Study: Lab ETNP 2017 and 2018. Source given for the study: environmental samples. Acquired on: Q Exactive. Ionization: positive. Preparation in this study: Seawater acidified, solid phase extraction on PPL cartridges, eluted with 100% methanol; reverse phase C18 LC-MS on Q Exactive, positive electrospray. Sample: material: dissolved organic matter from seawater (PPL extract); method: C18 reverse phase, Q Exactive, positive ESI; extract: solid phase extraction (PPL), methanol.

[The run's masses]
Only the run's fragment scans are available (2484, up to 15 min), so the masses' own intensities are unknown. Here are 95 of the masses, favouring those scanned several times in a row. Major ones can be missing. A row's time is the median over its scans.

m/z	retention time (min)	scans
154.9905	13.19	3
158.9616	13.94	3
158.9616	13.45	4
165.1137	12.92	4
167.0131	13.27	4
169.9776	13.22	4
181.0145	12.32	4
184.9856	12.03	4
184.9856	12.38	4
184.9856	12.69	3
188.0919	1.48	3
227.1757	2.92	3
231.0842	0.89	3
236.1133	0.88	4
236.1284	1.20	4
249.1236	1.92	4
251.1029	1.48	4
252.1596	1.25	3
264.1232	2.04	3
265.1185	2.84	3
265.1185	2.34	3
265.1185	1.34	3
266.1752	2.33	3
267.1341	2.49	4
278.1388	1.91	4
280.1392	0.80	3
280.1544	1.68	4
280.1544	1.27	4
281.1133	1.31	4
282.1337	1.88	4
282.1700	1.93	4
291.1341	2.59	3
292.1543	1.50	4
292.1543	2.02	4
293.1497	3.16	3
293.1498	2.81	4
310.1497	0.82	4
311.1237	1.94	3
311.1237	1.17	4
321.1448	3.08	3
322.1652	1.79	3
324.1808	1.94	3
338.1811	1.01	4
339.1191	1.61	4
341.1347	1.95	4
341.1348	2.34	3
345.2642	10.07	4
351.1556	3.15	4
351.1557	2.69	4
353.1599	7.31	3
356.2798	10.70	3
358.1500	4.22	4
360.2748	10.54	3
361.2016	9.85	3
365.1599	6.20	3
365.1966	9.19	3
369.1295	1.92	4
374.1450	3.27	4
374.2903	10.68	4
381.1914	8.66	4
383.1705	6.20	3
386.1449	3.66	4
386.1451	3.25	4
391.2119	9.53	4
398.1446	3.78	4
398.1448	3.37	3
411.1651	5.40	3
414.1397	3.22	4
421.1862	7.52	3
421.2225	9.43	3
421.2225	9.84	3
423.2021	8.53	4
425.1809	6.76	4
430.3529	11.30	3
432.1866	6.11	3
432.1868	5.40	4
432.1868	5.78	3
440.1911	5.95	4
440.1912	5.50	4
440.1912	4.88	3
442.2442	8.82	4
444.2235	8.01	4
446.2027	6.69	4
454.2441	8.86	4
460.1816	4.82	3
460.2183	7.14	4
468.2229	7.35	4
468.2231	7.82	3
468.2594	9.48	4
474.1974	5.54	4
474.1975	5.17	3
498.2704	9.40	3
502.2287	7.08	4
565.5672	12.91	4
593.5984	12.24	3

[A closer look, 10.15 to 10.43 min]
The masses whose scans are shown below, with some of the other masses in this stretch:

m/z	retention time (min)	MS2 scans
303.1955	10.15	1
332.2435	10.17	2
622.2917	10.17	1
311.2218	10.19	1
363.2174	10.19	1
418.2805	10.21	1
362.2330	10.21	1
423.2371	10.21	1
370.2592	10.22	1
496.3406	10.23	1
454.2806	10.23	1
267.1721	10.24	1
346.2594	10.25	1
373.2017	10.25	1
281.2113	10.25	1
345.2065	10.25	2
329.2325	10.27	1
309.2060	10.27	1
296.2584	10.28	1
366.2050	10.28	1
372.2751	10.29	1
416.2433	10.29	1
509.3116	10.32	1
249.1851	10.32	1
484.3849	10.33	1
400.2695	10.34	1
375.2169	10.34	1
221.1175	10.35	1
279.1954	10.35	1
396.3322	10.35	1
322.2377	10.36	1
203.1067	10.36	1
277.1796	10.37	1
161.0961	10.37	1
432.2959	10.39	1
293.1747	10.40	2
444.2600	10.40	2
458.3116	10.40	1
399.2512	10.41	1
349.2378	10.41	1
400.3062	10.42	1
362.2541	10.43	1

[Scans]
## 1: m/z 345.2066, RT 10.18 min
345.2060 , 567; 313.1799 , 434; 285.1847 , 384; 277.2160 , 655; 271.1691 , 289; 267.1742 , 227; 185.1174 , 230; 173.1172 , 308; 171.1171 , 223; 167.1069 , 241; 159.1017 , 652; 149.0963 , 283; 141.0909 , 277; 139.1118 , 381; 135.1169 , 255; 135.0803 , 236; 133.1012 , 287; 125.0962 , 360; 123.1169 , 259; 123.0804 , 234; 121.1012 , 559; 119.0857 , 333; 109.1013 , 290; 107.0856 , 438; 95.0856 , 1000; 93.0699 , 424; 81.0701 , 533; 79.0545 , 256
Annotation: The ion is C21H29O4+.
Peak formulas, by exact mass: m/z 79.0545 C6H7+; m/z 81.0701 C6H9+; m/z 93.0699 C7H9+; m/z 95.0856 C7H11+; m/z 107.0856 C8H11+; m/z 109.1013 C8H13+; m/z 119.0857 C9H11+; m/z 121.1012 C9H13+; m/z 123.0804 C8H11O+; m/z 123.1169 C9H15+; m/z 125.0962 C8H13O+; m/z 133.1012 C10H13+; m/z 135.0803 C9H11O+; m/z 135.1169 C10H15+; m/z 139.1118 C9H15O+; m/z 141.0909 C8H13O2+; m/z 149.0963 C10H13O+; m/z 159.1017 C8H15O3+; m/z 167.1069 C10H15O2+; m/z 171.1171 C13H15+; m/z 173.1172 C9H17O3+; m/z 185.1174 C10H17O3+; m/z 267.1742 C19H23O+; m/z 271.1691 C18H23O2+; m/z 285.1847 C19H25O2+; m/z 313.1799 C20H25O3+; m/z 345.2060 C21H29O4+ (precursor)

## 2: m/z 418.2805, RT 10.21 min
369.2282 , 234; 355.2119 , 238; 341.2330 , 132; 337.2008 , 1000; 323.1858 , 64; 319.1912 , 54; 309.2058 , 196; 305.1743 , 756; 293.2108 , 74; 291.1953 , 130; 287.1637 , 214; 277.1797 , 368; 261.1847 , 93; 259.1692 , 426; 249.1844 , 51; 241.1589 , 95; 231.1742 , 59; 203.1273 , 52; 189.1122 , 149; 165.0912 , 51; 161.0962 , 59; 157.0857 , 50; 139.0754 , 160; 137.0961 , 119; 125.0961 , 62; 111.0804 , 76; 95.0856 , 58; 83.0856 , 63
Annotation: Ion C21H40NO7+, likely [M+NH4]+ of C21H36O7; structure open.
Peak formulas, by exact mass: m/z 83.0856 C6H11+; m/z 95.0856 C7H11+; m/z 111.0804 C7H11O+; m/z 125.0961 C8H13O+; m/z 137.0961 C9H13O+; m/z 139.0754 C8H11O2+; m/z 157.0857 C8H13O3+; m/z 161.0962 C11H13O+; m/z 165.0912 C10H13O2+; m/z 189.1122 C9H17O4+; m/z 203.1273 C10H19O4+; m/z 287.1637 C18H23O3+; m/z 291.1953 C18H27O3+; m/z 293.2108 C18H29O3+; m/z 305.1743 C18H25O4+; m/z 309.2058 C18H29O4+; m/z 319.1912 C19H27O4+; m/z 323.1858 C18H27O5+; m/z 337.2008 C19H29O5+; m/z 341.2330 C19H33O5+; m/z 355.2119 C19H31O6+; m/z 369.2282 C20H33O6+

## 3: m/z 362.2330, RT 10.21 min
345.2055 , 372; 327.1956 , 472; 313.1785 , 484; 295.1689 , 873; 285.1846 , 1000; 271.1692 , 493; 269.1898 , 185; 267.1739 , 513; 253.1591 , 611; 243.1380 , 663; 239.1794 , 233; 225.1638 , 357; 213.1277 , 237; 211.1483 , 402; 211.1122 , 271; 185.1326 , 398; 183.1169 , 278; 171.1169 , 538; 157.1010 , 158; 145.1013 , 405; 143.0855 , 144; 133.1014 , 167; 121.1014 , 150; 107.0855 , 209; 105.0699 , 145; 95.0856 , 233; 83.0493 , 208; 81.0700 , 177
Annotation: Ion C21H32NO4+, likely [M+NH4]+ of C21H28O4; structure open.
Peak formulas, by exact mass: m/z 81.0700 C6H9+; m/z 83.0493 C5H7O+; m/z 95.0856 C7H11+; m/z 105.0699 C8H9+; m/z 107.0855 C8H11+; m/z 121.1014 C9H13+; m/z 133.1014 C10H13+; m/z 143.0855 C11H11+; m/z 145.1013 C11H13+; m/z 157.1010 C12H13+; m/z 171.1169 C13H15+; m/z 183.1169 C14H15+; m/z 185.1326 C14H17+; m/z 211.1483 C16H19+; m/z 213.1277 C15H17O+; m/z 225.1638 C17H21+; m/z 239.1794 C18H23+; m/z 243.1380 C16H19O2+; m/z 253.1591 C18H21O+; m/z 267.1739 C19H23O+; m/z 269.1898 C19H25O+; m/z 271.1692 C18H23O2+; m/z 285.1846 C19H25O2+; m/z 295.1689 C20H23O2+; m/z 313.1785 C20H25O3+; m/z 327.1956 C21H27O3+; m/z 345.2055 C21H29O4+

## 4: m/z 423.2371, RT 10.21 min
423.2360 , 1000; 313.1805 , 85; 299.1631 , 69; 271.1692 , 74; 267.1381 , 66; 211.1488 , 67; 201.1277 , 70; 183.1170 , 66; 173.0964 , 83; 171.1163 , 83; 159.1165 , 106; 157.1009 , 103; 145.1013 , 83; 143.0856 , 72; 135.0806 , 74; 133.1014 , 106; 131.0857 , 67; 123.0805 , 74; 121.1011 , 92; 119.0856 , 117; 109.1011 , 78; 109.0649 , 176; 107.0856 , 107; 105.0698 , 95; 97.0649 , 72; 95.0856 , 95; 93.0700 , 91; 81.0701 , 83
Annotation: Appears at about the same time as scan 2, and the two masses fit one molecule, C21H36O7, as [M+NH4]+ there and [M+Na]+ here. So this ion is probably C21H36NaO7+.
Peak formulas, by exact mass: m/z 81.0701 C6H9+; m/z 93.0700 C7H9+; m/z 95.0856 C7H11+; m/z 97.0649 C6H9O+; m/z 105.0698 C8H9+; m/z 107.0856 C8H11+; m/z 109.0649 C7H9O+; m/z 109.1011 C8H13+; m/z 119.0856 C9H11+; m/z 121.1011 C9H13+; m/z 123.0805 C8H11O+; m/z 131.0857 C10H11+; m/z 133.1014 C10H13+; m/z 135.0806 C9H11O+; m/z 143.0856 C11H11+; m/z 145.1013 C11H13+; m/z 157.1009 C12H13+; m/z 159.1165 C12H15+; m/z 171.1163 C13H15+; m/z 173.0964 C12H13O+; m/z 183.1170 C14H15+; m/z 201.1277 C14H17O+; m/z 211.1488 C16H19+; m/z 267.1381 C18H19O2+; m/z 271.1692 C18H23O2+; m/z 299.1631 C19H23O3+; m/z 313.1805 C20H25O3+; m/z 423.2360 C21H36NaO7+ (precursor)

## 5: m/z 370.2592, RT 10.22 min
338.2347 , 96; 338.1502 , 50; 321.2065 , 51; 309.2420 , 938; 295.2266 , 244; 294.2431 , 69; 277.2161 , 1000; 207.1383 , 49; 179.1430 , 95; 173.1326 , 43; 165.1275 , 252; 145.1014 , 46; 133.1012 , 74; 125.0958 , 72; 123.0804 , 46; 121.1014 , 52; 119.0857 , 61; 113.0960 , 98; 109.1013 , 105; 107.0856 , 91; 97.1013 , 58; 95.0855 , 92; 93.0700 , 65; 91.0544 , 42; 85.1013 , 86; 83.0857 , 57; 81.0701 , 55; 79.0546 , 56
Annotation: The ion is C20H36NO5+.
Peak formulas, by exact mass: m/z 79.0546 C6H7+; m/z 81.0701 C6H9+; m/z 83.0857 C6H11+; m/z 85.1013 C6H13+; m/z 91.0544 C7H7+; m/z 93.0700 C7H9+; m/z 95.0855 C7H11+; m/z 97.1013 C7H13+; m/z 107.0856 C8H11+; m/z 109.1013 C8H13+; m/z 113.0960 C7H13O+; m/z 119.0857 C9H11+; m/z 121.1014 C9H13+; m/z 123.0804 C8H11O+; m/z 125.0958 C8H13O+; m/z 133.1012 C10H13+; m/z 145.1014 C11H13+; m/z 165.1275 C11H17O+; m/z 173.1326 C13H17+; m/z 179.1430 C12H19O+; m/z 207.1383 C13H19O2+; m/z 277.2161 C18H29O2+; m/z 294.2431 C18H32NO2+; m/z 295.2266 C18H31O3+; m/z 309.2420 C19H33O3+; m/z 321.2065 C19H29O4+

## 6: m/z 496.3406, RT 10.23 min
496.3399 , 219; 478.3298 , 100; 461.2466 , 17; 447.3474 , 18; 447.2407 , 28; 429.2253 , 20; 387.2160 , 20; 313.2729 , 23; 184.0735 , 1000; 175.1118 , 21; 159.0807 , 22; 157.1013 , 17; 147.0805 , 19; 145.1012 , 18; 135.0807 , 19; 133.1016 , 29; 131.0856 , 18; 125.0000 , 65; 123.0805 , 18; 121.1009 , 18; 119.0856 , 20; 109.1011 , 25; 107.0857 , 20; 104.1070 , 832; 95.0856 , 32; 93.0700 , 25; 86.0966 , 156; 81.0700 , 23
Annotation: LPC 16:0, C24H50NO7P, [M+H]+; lysophosphatidylcholine by its class-specific fragments.
Peak formulas, by exact mass: m/z 86.0966 C5H12N+; m/z 104.1070 C5H14NO+; m/z 125.0000 C2H6O4P+; m/z 184.0735 C5H15NO4P+; m/z 478.3298 C24H49NO6P+; m/z 496.3399 C24H51NO7P+ (precursor)

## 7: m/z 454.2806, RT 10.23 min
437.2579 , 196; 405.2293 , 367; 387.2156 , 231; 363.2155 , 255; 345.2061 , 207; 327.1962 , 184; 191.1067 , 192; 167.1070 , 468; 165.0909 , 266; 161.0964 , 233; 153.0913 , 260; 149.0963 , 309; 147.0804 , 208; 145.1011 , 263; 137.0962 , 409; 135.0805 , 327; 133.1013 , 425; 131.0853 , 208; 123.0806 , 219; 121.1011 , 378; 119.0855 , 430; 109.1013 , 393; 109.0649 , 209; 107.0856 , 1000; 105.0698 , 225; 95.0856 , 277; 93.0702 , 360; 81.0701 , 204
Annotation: Ion C24H40NO7+, likely [M+NH4]+ of C24H36O7; structure open.
Peak formulas, by exact mass: m/z 81.0701 C6H9+; m/z 93.0702 C7H9+; m/z 95.0856 C7H11+; m/z 105.0698 C8H9+; m/z 107.0856 C8H11+; m/z 109.0649 C7H9O+; m/z 109.1013 C8H13+; m/z 119.0855 C9H11+; m/z 121.1011 C9H13+; m/z 123.0806 C8H11O+; m/z 131.0853 C10H11+; m/z 133.1013 C10H13+; m/z 135.0805 C9H11O+; m/z 137.0962 C9H13O+; m/z 145.1011 C11H13+; m/z 147.0804 C10H11O+; m/z 149.0963 C10H13O+; m/z 153.0913 C9H13O2+; m/z 161.0964 C11H13O+; m/z 165.0909 C10H13O2+; m/z 167.1070 C10H15O2+; m/z 191.1067 C12H15O2+; m/z 327.1962 C21H27O3+; m/z 345.2061 C21H29O4+; m/z 363.2155 C21H31O5+; m/z 387.2156 C23H31O5+

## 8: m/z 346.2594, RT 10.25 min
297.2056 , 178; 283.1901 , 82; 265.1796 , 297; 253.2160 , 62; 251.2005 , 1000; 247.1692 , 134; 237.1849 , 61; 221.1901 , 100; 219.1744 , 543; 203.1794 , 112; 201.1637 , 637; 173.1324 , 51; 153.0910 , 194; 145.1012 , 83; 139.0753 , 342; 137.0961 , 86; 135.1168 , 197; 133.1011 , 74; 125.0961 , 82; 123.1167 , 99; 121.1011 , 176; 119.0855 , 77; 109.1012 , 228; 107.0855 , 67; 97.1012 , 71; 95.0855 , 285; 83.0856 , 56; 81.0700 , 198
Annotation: The ion is C18H36NO5+.
Peak formulas, by exact mass: m/z 81.0700 C6H9+; m/z 83.0856 C6H11+; m/z 95.0855 C7H11+; m/z 97.1012 C7H13+; m/z 107.0855 C8H11+; m/z 109.1012 C8H13+; m/z 119.0855 C9H11+; m/z 121.1011 C9H13+; m/z 123.1167 C9H15+; m/z 125.0961 C8H13O+; m/z 133.1011 C10H13+; m/z 135.1168 C10H15+; m/z 137.0961 C9H13O+; m/z 139.0753 C8H11O2+; m/z 145.1012 C11H13+; m/z 153.0910 C9H13O2+; m/z 173.1324 C13H17+; m/z 201.1637 C15H21+; m/z 203.1794 C15H23+; m/z 219.1744 C15H23O+; m/z 221.1901 C15H25O+; m/z 237.1849 C15H25O2+; m/z 247.1692 C16H23O2+; m/z 251.2005 C16H27O2+; m/z 253.2160 C16H29O2+; m/z 265.1796 C16H25O3+; m/z 283.1901 C16H27O4+; m/z 297.2056 C17H29O4+

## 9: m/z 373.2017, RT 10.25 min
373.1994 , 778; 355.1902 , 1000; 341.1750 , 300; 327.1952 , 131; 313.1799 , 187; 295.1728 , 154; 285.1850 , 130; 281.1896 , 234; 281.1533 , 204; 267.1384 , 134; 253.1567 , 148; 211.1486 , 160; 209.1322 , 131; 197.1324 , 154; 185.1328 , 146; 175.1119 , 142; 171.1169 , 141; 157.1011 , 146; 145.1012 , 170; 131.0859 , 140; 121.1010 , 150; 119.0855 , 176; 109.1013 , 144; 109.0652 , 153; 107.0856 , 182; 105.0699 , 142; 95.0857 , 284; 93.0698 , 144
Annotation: The ion is C22H29O5+.
Peak formulas, by exact mass: m/z 93.0698 C7H9+; m/z 95.0857 C7H11+; m/z 105.0699 C8H9+; m/z 107.0856 C8H11+; m/z 109.0652 C7H9O+; m/z 109.1013 C8H13+; m/z 119.0855 C9H11+; m/z 121.1010 C9H13+; m/z 131.0859 C10H11+; m/z 145.1012 C11H13+; m/z 157.1011 C12H13+; m/z 171.1169 C13H15+; m/z 175.1119 C12H15O+; m/z 185.1328 C14H17+; m/z 197.1324 C15H17+; m/z 209.1322 C16H17+; m/z 211.1486 C16H19+; m/z 267.1384 C18H19O2+; m/z 281.1533 C19H21O2+; m/z 281.1896 C20H25O+; m/z 285.1850 C19H25O2+; m/z 313.1799 C20H25O3+; m/z 327.1952 C21H27O3+; m/z 341.1750 C21H25O4+; m/z 355.1902 C22H27O4+; m/z 373.1994 C22H29O5+ (precursor)

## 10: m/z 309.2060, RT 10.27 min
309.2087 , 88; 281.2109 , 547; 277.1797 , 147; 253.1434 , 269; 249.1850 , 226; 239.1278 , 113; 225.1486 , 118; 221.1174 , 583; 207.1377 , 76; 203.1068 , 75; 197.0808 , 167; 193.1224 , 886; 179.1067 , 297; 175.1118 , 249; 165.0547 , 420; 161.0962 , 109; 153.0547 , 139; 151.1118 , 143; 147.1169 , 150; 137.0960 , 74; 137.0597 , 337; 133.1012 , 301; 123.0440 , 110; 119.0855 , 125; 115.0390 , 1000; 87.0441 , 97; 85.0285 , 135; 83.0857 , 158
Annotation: The ion is C18H29O4+.
Peak formulas, by exact mass: m/z 83.0857 C6H11+; m/z 85.0285 C4H5O2+; m/z 87.0441 C4H7O2+; m/z 115.0390 C5H7O3+; m/z 119.0855 C9H11+; m/z 123.0440 C7H7O2+; m/z 133.1012 C10H13+; m/z 137.0597 C8H9O2+; m/z 137.0960 C9H13O+; m/z 147.1169 C11H15+; m/z 151.1118 C10H15O+; m/z 153.0547 C8H9O3+; m/z 161.0962 C11H13O+; m/z 165.0547 C9H9O3+; m/z 175.1118 C12H15O+; m/z 179.1067 C11H15O2+; m/z 193.1224 C12H17O2+; m/z 197.0808 C10H13O4+; m/z 207.1377 C13H19O2+; m/z 221.1174 C13H17O3+; m/z 225.1486 C13H21O3+; m/z 239.1278 C13H19O4+; m/z 249.1850 C16H25O2+; m/z 253.1434 C14H21O4+; m/z 277.1797 C17H25O3+; m/z 281.2109 C17H29O3+; m/z 309.2087 C18H29O4+ (precursor)

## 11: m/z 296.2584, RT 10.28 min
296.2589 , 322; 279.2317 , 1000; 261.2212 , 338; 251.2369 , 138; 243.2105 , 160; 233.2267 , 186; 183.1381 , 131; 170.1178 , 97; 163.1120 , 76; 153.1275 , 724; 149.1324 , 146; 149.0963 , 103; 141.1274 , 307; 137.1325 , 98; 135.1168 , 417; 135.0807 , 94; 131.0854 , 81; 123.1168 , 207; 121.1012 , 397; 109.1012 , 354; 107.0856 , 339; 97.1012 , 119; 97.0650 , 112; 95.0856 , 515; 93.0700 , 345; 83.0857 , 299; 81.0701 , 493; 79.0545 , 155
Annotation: The ion is C18H34NO2+.
Peak formulas, by exact mass: m/z 79.0545 C6H7+; m/z 81.0701 C6H9+; m/z 83.0857 C6H11+; m/z 93.0700 C7H9+; m/z 95.0856 C7H11+; m/z 97.0650 C6H9O+; m/z 97.1012 C7H13+; m/z 107.0856 C8H11+; m/z 109.1012 C8H13+; m/z 121.1012 C9H13+; m/z 123.1168 C9H15+; m/z 131.0854 C10H11+; m/z 135.0807 C9H11O+; m/z 135.1168 C10H15+; m/z 137.1325 C10H17+; m/z 141.1274 C9H17O+; m/z 149.0963 C10H13O+; m/z 149.1324 C11H17+; m/z 153.1275 C10H17O+; m/z 170.1178 C9H16NO2+; m/z 183.1381 C11H19O2+; m/z 233.2267 C17H29+; m/z 243.2105 C18H27+; m/z 251.2369 C17H31O+; m/z 261.2212 C18H29O+; m/z 279.2317 C18H31O2+; m/z 296.2589 C18H34NO2+ (precursor)

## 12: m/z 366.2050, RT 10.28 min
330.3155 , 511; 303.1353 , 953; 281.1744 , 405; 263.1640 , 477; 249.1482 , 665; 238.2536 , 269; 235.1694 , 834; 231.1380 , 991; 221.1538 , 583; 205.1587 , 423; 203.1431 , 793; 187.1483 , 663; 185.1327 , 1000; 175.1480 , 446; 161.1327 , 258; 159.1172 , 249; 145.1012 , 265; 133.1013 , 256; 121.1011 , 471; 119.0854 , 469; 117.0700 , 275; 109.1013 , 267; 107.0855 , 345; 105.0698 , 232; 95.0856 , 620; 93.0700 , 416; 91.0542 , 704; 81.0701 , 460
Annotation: By mass alone: 161.1327 C12H17+, 159.1172 C12H15+, 145.1012 C11H13+, 133.1013 C10H13+, 121.1011 C9H13+, 119.0854 C9H11+, 117.0700 C9H9+, 109.1013 C8H13+, 107.0855 C8H11+, 105.0698 C8H9+, 95.0856 C7H11+, 93.0700 C7H9+, 91.0542 C7H7+, 81.0701 C6H9+. Possible markers: 91.0542 (benzyl or tropylium).

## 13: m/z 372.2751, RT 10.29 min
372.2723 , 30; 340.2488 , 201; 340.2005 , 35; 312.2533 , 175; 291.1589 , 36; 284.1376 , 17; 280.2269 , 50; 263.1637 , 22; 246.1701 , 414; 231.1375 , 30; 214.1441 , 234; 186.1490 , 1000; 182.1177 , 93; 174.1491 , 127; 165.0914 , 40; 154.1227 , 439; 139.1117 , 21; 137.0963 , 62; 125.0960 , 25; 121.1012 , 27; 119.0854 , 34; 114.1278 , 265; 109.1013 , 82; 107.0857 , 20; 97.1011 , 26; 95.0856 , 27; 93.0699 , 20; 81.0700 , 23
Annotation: Ion C20H38NO5+, likely [M+H]+ of C20H37NO5; structure open.
Peak formulas, by exact mass: m/z 109.1013 C8H13+; m/z 114.1278 C7H16N+; m/z 137.0963 C9H13O+; m/z 154.1227 C9H16NO+; m/z 174.1491 C9H20NO2+; m/z 182.1177 C10H16NO2+; m/z 186.1490 C10H20NO2+; m/z 214.1441 C11H20NO3+; m/z 246.1701 C12H24NO4+; m/z 280.2269 C17H30NO2+; m/z 312.2533 C18H34NO3+; m/z 340.2488 C19H34NO4+; m/z 372.2723 C20H38NO5+ (precursor)

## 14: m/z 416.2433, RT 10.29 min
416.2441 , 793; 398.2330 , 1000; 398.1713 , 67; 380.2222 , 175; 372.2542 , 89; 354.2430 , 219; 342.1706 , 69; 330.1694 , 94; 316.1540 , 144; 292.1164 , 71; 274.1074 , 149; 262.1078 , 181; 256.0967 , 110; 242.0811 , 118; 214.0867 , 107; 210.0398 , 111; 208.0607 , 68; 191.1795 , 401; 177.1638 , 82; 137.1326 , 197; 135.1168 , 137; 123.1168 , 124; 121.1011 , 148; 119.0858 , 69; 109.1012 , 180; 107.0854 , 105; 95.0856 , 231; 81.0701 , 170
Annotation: The ion is C24H34NO5+.
Peak formulas, by exact mass: m/z 81.0701 C6H9+; m/z 95.0856 C7H11+; m/z 107.0854 C8H11+; m/z 109.1012 C8H13+; m/z 119.0858 C9H11+; m/z 121.1011 C9H13+; m/z 123.1168 C9H15+; m/z 135.1168 C10H15+; m/z 137.1326 C10H17+; m/z 177.1638 C13H21+; m/z 191.1795 C14H23+; m/z 208.0607 C10H10NO4+; m/z 210.0398 C9H8NO5+; m/z 214.0867 C13H12NO2+; m/z 242.0811 C14H12NO3+; m/z 256.0967 C15H14NO3+; m/z 262.1078 C14H16NO4+; m/z 274.1074 C15H16NO4+; m/z 316.1540 C18H22NO4+; m/z 330.1694 C19H24NO4+; m/z 342.1706 C20H24NO4+; m/z 354.2430 C23H32NO2+; m/z 372.2542 C23H34NO3+; m/z 380.2222 C24H30NO3+; m/z 398.2330 C24H32NO4+; m/z 416.2441 C24H34NO5+ (precursor)

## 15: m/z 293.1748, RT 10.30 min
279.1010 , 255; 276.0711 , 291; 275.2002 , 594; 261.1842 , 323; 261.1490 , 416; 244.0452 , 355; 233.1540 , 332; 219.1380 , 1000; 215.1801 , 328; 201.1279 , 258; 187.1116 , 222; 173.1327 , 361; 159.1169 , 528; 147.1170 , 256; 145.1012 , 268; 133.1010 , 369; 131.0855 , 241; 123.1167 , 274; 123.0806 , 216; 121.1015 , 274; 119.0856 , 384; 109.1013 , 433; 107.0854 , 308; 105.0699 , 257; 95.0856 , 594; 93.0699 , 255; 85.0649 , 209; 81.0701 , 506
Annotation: The ion is C17H25O4+.
Peak formulas, by exact mass: m/z 81.0701 C6H9+; m/z 85.0649 C5H9O+; m/z 93.0699 C7H9+; m/z 95.0856 C7H11+; m/z 105.0699 C8H9+; m/z 107.0854 C8H11+; m/z 109.1013 C8H13+; m/z 119.0856 C9H11+; m/z 121.1015 C9H13+; m/z 123.0806 C8H11O+; m/z 123.1167 C9H15+; m/z 131.0855 C10H11+; m/z 133.1010 C10H13+; m/z 145.1012 C11H13+; m/z 147.1170 C11H15+; m/z 159.1169 C12H15+; m/z 173.1327 C13H17+; m/z 187.1116 C13H15O+; m/z 201.1279 C14H17O+; m/z 215.1801 C16H23+; m/z 219.1380 C14H19O2+; m/z 233.1540 C15H21O2+; m/z 261.1490 C16H21O3+

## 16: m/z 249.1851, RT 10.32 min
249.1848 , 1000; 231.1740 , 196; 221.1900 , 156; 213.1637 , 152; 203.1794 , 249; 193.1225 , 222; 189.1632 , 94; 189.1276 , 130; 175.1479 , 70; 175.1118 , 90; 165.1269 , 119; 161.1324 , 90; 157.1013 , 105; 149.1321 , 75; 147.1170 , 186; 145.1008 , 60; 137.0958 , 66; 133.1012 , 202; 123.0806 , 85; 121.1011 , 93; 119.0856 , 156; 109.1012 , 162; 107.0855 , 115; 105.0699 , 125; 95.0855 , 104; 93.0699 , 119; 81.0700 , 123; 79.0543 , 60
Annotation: The ion is C16H25O2+.
Peak formulas, by exact mass: m/z 79.0543 C6H7+; m/z 81.0700 C6H9+; m/z 93.0699 C7H9+; m/z 95.0855 C7H11+; m/z 105.0699 C8H9+; m/z 107.0855 C8H11+; m/z 109.1012 C8H13+; m/z 119.0856 C9H11+; m/z 121.1011 C9H13+; m/z 123.0806 C8H11O+; m/z 133.1012 C10H13+; m/z 137.0958 C9H13O+; m/z 145.1008 C11H13+; m/z 147.1170 C11H15+; m/z 149.1321 C11H17+; m/z 161.1324 C12H17+; m/z 165.1269 C11H17O+; m/z 175.1118 C12H15O+; m/z 175.1479 C13H19+; m/z 189.1276 C13H17O+; m/z 189.1632 C14H21+; m/z 193.1225 C12H17O2+; m/z 203.1794 C15H23+; m/z 213.1637 C16H21+; m/z 221.1900 C15H25O+; m/z 231.1740 C16H23O+; m/z 249.1848 C16H25O2+ (precursor)

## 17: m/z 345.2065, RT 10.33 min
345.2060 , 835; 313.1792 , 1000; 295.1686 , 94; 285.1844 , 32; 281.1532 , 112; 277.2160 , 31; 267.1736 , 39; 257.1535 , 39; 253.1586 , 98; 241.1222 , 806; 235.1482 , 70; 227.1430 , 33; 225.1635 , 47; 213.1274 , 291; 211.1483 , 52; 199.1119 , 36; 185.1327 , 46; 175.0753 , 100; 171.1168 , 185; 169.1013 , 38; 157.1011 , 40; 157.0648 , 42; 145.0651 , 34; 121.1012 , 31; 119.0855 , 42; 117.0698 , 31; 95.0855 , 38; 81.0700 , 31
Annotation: Comes out with scan 3, and the two masses fit one molecule, C21H28O4, as [M+NH4]+ there and [M+H]+ here. So this ion is probably C21H29O4+.
Peak formulas, by exact mass: m/z 119.0855 C9H11+; m/z 157.0648 C11H9O+; m/z 157.1011 C12H13+; m/z 171.1168 C13H15+; m/z 175.0753 C11H11O2+; m/z 185.1327 C14H17+; m/z 211.1483 C16H19+; m/z 213.1274 C15H17O+; m/z 225.1635 C17H21+; m/z 235.1482 C18H19+; m/z 241.1222 C16H17O2+; m/z 253.1586 C18H21O+; m/z 281.1532 C19H21O2+; m/z 295.1686 C20H23O2+; m/z 313.1792 C20H25O3+; m/z 345.2060 C21H29O4+ (precursor)

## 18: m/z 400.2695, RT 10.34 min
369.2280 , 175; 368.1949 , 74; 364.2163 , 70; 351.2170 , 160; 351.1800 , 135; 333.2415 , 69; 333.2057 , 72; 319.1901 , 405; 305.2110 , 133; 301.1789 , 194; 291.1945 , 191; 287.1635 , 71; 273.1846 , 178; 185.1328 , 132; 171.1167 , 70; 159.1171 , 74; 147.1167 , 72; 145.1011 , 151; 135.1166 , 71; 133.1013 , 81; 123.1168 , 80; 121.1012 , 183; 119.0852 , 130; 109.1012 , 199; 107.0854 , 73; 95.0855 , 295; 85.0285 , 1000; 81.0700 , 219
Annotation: Ion C21H38NO6+, likely [M+NH4]+ of C21H34O6; structure open.
Peak formulas, by exact mass: m/z 81.0700 C6H9+; m/z 85.0285 C4H5O2+; m/z 95.0855 C7H11+; m/z 107.0854 C8H11+; m/z 109.1012 C8H13+; m/z 119.0852 C9H11+; m/z 121.1012 C9H13+; m/z 123.1168 C9H15+; m/z 133.1013 C10H13+; m/z 135.1166 C10H15+; m/z 145.1011 C11H13+; m/z 147.1167 C11H15+; m/z 159.1171 C12H15+; m/z 171.1167 C13H15+; m/z 185.1328 C14H17+; m/z 273.1846 C18H25O2+; m/z 287.1635 C18H23O3+; m/z 291.1945 C18H27O3+; m/z 301.1789 C19H25O3+; m/z 305.2110 C19H29O3+; m/z 319.1901 C19H27O4+; m/z 333.2057 C20H29O4+; m/z 351.2170 C20H31O5+; m/z 369.2280 C20H33O6+

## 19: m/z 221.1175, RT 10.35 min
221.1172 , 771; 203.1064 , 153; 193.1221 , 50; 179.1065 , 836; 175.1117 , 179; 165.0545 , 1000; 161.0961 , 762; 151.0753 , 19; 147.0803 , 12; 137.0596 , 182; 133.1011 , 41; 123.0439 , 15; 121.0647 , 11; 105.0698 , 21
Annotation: The ion is C13H17O3+.
Peak formulas, by exact mass: m/z 133.1011 C10H13+; m/z 137.0596 C8H9O2+; m/z 161.0961 C11H13O+; m/z 165.0545 C9H9O3+; m/z 175.1117 C12H15O+; m/z 179.1065 C11H15O2+; m/z 193.1221 C12H17O2+; m/z 203.1064 C13H15O2+; m/z 221.1172 C13H17O3+ (precursor)

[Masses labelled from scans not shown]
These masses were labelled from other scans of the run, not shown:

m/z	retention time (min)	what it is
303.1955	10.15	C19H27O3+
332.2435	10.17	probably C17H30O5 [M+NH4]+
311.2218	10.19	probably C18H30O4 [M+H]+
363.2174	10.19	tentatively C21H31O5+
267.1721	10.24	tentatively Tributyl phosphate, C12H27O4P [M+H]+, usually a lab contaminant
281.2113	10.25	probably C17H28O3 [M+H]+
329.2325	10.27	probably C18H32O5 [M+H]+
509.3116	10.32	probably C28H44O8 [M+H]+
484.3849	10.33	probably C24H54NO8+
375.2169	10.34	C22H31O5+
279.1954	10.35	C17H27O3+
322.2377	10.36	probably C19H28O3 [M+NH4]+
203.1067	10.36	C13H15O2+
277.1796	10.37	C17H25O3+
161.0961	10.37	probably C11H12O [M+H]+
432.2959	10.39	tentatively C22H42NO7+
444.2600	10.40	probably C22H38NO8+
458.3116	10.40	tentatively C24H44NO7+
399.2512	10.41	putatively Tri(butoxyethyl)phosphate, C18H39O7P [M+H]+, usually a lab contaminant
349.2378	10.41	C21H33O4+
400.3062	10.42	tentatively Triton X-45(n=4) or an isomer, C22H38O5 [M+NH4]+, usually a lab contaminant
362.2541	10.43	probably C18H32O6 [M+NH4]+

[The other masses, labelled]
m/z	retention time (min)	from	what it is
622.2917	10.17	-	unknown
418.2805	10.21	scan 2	probably C21H36O7 [M+NH4]+
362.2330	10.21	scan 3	probably C21H28O4 [M+NH4]+
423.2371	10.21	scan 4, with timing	probably [M+Na]+ of the molecule that gives 418.2805 (C21H36O7)
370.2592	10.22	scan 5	C20H36NO5+
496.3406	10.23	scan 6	LPC 16:0, C24H50NO7P [M+H]+
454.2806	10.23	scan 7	probably C24H36O7 [M+NH4]+
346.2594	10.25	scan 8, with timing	probably [M+NH4]+ of the molecule that gives 329.2325 (C18H32O5)
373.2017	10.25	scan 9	C22H29O5+
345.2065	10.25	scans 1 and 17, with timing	probably [M+H]+ of the molecule that gives 362.2330 (C21H28O4)
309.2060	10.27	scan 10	C18H29O4+
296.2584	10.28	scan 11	C18H34NO2+
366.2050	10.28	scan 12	unknown
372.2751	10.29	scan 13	probably C20H37NO5 [M+H]+
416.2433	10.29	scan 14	C24H34NO5+
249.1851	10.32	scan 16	C16H25O2+
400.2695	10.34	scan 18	probably C21H34O6 [M+NH4]+
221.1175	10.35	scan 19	C13H17O3+
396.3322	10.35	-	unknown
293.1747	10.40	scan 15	C17H25O4+

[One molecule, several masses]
- At 10.21 min, 2 masses probably come from one molecule, C21H36O7: 418.2805 [M+NH4]+ and 423.2371 [M+Na]+.
- At 10.21 min, 2 masses probably come from one molecule, C21H28O4: 362.2330 [M+NH4]+ and 345.2065 [M+H]+.
- At 10.27 min, 2 masses probably come from one molecule, C18H32O5: 329.2325 [M+H]+ and 346.2594 [M+NH4]+.